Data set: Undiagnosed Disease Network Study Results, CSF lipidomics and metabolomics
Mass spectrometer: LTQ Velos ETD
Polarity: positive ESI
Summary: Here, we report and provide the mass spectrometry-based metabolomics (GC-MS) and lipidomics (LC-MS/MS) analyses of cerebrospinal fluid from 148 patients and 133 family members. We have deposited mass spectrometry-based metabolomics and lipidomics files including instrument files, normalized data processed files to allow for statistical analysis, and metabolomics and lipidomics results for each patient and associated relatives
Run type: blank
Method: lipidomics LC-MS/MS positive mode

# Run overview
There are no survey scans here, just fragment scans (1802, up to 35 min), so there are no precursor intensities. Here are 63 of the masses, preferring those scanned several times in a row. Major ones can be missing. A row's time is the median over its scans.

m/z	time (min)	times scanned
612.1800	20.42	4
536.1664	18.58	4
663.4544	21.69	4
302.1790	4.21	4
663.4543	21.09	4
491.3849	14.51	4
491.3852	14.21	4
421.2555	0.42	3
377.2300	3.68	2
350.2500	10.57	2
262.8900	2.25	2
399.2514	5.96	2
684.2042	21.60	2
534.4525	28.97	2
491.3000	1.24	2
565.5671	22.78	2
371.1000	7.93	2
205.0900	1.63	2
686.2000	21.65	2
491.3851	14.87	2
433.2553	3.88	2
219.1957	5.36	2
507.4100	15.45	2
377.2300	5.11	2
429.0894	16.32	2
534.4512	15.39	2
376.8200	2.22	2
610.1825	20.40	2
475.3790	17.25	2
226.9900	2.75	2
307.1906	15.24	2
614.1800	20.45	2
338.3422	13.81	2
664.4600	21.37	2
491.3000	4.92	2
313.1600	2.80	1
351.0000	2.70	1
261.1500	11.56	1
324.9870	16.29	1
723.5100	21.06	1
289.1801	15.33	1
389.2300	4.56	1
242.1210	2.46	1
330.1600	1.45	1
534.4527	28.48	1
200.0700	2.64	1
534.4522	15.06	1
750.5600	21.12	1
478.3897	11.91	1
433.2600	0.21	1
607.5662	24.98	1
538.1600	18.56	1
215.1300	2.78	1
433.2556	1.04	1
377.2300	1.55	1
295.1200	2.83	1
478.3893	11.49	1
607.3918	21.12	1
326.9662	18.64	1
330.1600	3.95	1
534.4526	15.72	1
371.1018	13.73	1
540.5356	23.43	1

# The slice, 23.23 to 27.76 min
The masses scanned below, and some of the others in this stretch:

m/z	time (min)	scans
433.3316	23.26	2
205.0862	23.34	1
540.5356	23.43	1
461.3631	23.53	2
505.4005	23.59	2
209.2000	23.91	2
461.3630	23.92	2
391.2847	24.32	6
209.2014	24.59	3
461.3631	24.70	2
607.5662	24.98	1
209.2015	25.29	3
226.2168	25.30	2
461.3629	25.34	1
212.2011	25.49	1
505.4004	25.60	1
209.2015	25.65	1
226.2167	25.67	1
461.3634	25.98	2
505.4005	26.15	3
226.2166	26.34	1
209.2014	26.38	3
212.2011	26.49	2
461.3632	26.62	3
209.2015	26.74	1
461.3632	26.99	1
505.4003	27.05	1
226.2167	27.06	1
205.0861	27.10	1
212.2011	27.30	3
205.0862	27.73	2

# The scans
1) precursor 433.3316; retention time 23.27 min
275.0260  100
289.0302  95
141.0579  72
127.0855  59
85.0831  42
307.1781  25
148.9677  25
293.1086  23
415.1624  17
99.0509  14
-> Ion formula probably C25H46NaO4+. This ion alone may not settle the call. Some main peaks are unassigned, so the spectrum may be mixed.

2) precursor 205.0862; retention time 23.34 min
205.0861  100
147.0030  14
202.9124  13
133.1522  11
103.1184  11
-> Ion formula probably C12H13O3+. This scan alone may not settle the call.

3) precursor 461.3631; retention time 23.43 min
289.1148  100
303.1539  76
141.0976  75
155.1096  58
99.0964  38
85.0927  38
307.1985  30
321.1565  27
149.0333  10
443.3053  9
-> Composition C29H49O4+; not identified further. This scan alone may not settle the call. Some main peaks are unassigned, so the spectrum may be mixed.

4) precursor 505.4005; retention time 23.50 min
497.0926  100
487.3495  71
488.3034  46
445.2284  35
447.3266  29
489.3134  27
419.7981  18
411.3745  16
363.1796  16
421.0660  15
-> Ion formula probably C30H53N2O4+. This scan alone may not settle the call.

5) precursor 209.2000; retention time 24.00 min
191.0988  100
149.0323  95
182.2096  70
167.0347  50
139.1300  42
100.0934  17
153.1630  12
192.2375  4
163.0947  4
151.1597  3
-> Ion formula probably C13H25N2+. This scan alone may not settle the call. Some main peaks are unassigned, so the spectrum may be mixed.

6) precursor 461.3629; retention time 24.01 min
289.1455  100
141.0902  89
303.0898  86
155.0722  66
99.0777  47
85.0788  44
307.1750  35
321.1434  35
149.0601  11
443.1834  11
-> Ion formula probably C29H49O4+. This scan alone may not settle the call. Some main peaks are unassigned, so the spectrum may be mixed.

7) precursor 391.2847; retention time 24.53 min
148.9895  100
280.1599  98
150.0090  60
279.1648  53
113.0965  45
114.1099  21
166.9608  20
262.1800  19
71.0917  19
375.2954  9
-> Ion formula probably C24H39O4+. This scan alone may not settle the call. Some main peaks are unassigned, so the spectrum may be mixed.

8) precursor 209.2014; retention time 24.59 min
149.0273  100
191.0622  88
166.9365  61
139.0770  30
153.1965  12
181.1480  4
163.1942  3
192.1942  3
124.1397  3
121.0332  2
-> Composition C13H25N2+; not identified further. This scan alone may not settle the call. Some main peaks are unassigned, so the spectrum may be mixed.

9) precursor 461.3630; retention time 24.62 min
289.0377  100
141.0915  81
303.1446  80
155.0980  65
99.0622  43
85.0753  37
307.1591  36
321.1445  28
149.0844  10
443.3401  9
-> Composition C29H49O4+; not identified further. This scan alone may not settle the call. Some main peaks are unassigned, so the spectrum may be mixed.

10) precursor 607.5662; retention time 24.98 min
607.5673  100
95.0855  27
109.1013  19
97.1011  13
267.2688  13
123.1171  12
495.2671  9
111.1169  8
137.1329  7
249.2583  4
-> Composition C39H75O4+; not identified further. Confidence 1.00. Likely class: Glycerolipids.
Peak assignments: 95.0855 C7H11+; 97.1011 C7H13+; 109.1013 C8H13+; 111.1169 C8H15+; 123.1171 C9H15+; 137.1329 C10H17+; 249.2583 C18H33+; 267.2688 C18H35O+; 607.5673 precursor

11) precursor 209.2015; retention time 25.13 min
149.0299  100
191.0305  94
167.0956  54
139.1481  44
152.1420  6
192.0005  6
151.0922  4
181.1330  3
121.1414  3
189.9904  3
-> Composition C13H25N2+; not identified further. This scan alone may not settle the call. Some main peaks are unassigned, so the spectrum may be mixed.

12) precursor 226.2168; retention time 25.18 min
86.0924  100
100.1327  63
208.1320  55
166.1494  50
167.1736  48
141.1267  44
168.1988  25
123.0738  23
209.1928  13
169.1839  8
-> Ion formula probably C14H28NO+. This scan alone may not settle the call. Some main peaks are unassigned, so the spectrum may be mixed.

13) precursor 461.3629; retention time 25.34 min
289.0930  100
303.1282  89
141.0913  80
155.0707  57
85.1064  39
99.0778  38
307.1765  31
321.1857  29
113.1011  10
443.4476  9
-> Composition C29H49O4+; not identified further. This scan alone may not settle the call. Some main peaks are unassigned, so the spectrum may be mixed.

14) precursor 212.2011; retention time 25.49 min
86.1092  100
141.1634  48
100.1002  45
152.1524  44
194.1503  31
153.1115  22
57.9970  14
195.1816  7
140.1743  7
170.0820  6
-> Ion formula probably C13H26NO+. This scan alone may not settle the call.

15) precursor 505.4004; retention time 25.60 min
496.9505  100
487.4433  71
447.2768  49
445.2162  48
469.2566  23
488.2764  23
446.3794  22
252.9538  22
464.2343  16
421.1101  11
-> Ion formula probably C30H53N2O4+. This scan alone may not settle the call. Some main peaks are unassigned, so the spectrum may be mixed.

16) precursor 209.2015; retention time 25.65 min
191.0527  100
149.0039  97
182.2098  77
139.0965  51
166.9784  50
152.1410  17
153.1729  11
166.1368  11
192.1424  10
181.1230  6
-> Composition C13H25N2+; not identified further. This scan alone may not settle the call. Some main peaks are unassigned, so the spectrum may be mixed.

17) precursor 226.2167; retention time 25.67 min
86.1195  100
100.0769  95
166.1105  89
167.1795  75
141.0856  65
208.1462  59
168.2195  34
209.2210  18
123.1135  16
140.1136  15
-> Ion formula probably C14H28NO+. This scan alone may not settle the call. Some main peaks are unassigned, so the spectrum may be mixed.

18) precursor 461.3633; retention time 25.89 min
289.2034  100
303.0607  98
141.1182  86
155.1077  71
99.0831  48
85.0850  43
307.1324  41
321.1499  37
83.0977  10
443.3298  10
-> Ion formula probably C29H49O4+. This scan alone may not settle the call. Some main peaks are unassigned, so the spectrum may be mixed.

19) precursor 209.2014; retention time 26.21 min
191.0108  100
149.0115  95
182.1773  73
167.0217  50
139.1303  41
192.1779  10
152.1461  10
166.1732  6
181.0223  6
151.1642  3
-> Composition C13H25N2+; not identified further. This scan alone may not settle the call. Some main peaks are unassigned, so the spectrum may be mixed.

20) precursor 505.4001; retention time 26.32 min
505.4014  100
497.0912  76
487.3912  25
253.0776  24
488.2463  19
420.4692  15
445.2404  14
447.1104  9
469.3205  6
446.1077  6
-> Ion formula probably C30H53N2O4+. This scan alone may not settle the call.

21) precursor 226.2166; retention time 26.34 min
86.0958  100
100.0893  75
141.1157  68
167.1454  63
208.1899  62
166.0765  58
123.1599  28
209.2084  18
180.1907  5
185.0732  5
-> Ion formula probably C14H28NO+. Confidence 0.63.
Peak assignments: 86.0958 C5H12N+

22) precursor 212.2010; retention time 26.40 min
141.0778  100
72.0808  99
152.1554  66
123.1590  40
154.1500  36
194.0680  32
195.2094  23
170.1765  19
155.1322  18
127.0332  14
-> Ion formula probably C13H26NO+. Some main peaks are unassigned, so the spectrum may be mixed.

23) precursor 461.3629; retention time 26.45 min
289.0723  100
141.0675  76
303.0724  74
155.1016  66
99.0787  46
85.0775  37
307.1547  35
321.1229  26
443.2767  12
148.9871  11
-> Ion formula probably C29H49O4+. This scan alone may not settle the call. Some main peaks are unassigned, so the spectrum may be mixed.

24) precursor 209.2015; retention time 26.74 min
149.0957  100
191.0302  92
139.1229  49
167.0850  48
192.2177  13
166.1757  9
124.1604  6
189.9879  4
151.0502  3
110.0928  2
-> Composition C13H25N2+; not identified further. This scan alone may not settle the call. Some main peaks are unassigned, so the spectrum may be mixed.

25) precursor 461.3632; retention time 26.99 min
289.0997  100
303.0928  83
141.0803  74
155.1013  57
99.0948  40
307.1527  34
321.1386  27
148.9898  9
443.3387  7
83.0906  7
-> Ion formula probably C29H49O4+. This scan alone may not settle the call. Some main peaks are unassigned, so the spectrum may be mixed.

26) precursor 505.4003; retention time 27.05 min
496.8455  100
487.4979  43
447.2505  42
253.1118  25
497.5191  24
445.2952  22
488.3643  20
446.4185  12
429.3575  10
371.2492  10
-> Ion formula probably C30H53N2O4+. This scan alone may not settle the call. Some main peaks are unassigned, so the spectrum may be mixed.

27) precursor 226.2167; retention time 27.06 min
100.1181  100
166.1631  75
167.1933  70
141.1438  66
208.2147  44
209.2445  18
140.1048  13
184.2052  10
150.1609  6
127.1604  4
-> Ion formula probably C14H28NO+. This scan alone may not settle the call. Some main peaks are unassigned, so the spectrum may be mixed.

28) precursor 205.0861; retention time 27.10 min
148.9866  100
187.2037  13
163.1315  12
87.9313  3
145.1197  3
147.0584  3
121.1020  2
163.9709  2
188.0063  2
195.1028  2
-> Ion formula probably C12H13O3+. This scan alone may not settle the call. Some main peaks are unassigned, so the spectrum may be mixed.

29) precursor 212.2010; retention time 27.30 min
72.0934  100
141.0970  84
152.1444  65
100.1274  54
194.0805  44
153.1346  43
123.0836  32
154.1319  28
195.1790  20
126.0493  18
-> Ion formula probably C13H26NO+. Some main peaks are unassigned, so the spectrum may be mixed.

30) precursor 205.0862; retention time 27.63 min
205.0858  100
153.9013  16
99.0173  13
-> Ion formula probably C12H13O3+. This scan alone may not settle the call.

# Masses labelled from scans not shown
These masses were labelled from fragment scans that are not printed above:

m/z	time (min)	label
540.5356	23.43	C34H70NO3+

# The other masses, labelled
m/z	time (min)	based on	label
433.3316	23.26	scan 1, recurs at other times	tentatively C25H46NaO4+ (the spectrum may be mixed) (perhaps background, or a peak's tail)
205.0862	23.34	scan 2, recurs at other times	tentatively C12H13O3+ (perhaps background, or a peak's tail)
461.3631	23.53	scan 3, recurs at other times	probably C29H49O4+ (the spectrum may be mixed) (perhaps background, or a peak's tail)
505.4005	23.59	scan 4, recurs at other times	tentatively C30H53N2O4+ (perhaps background, or a peak's tail)
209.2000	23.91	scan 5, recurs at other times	tentatively C13H25N2+ (the spectrum may be mixed) (perhaps background, or a peak's tail)
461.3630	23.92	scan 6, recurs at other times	tentatively C29H49O4+ (the spectrum may be mixed) (perhaps background, or a peak's tail)
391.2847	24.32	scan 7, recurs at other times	tentatively C24H39O4+ (the spectrum may be mixed) (perhaps background, or a peak's tail)
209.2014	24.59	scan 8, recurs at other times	probably C13H25N2+ (the spectrum may be mixed) (perhaps background, or a peak's tail)
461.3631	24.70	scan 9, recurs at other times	probably C29H49O4+ (the spectrum may be mixed) (perhaps background, or a peak's tail)
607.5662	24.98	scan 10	C39H75O4+
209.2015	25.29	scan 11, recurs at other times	probably C13H25N2+ (the spectrum may be mixed) (perhaps background, or a peak's tail)
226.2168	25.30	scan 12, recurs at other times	tentatively C14H28NO+ (the spectrum may be mixed) (perhaps background, or a peak's tail)
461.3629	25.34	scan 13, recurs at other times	probably C29H49O4+ (the spectrum may be mixed) (perhaps background, or a peak's tail)
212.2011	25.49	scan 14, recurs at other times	tentatively C13H26NO+ (perhaps background, or a peak's tail)
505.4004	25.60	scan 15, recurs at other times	tentatively C30H53N2O4+ (the spectrum may be mixed) (perhaps background, or a peak's tail)
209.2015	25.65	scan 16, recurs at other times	probably C13H25N2+ (the spectrum may be mixed) (perhaps background, or a peak's tail)
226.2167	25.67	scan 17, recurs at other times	tentatively C14H28NO+ (the spectrum may be mixed) (perhaps background, or a peak's tail)
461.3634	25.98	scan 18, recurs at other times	tentatively C29H49O4+ (the spectrum may be mixed) (perhaps background, or a peak's tail)
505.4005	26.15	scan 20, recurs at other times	tentatively C30H53N2O4+ (perhaps background, or a peak's tail)
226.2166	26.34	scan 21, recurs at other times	tentatively C14H28NO+ (perhaps background, or a peak's tail)
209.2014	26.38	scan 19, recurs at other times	probably C13H25N2+ (the spectrum may be mixed) (perhaps background, or a peak's tail)
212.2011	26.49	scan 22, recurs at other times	tentatively C13H26NO+ (the spectrum may be mixed) (perhaps background, or a peak's tail)
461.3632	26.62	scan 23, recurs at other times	tentatively C29H49O4+ (the spectrum may be mixed) (perhaps background, or a peak's tail)
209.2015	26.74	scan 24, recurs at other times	probably C13H25N2+ (the spectrum may be mixed) (perhaps background, or a peak's tail)
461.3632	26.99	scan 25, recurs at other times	tentatively C29H49O4+ (the spectrum may be mixed) (perhaps background, or a peak's tail)
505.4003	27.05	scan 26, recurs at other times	tentatively C30H53N2O4+ (the spectrum may be mixed) (perhaps background, or a peak's tail)
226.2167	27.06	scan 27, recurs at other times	tentatively C14H28NO+ (the spectrum may be mixed) (perhaps background, or a peak's tail)
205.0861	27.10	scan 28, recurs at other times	tentatively C12H13O3+ (the spectrum may be mixed) (perhaps background, or a peak's tail)
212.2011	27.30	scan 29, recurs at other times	tentatively C13H26NO+ (the spectrum may be mixed) (perhaps background, or a peak's tail)
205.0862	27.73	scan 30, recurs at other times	tentatively C12H13O3+ (perhaps background, or a peak's tail)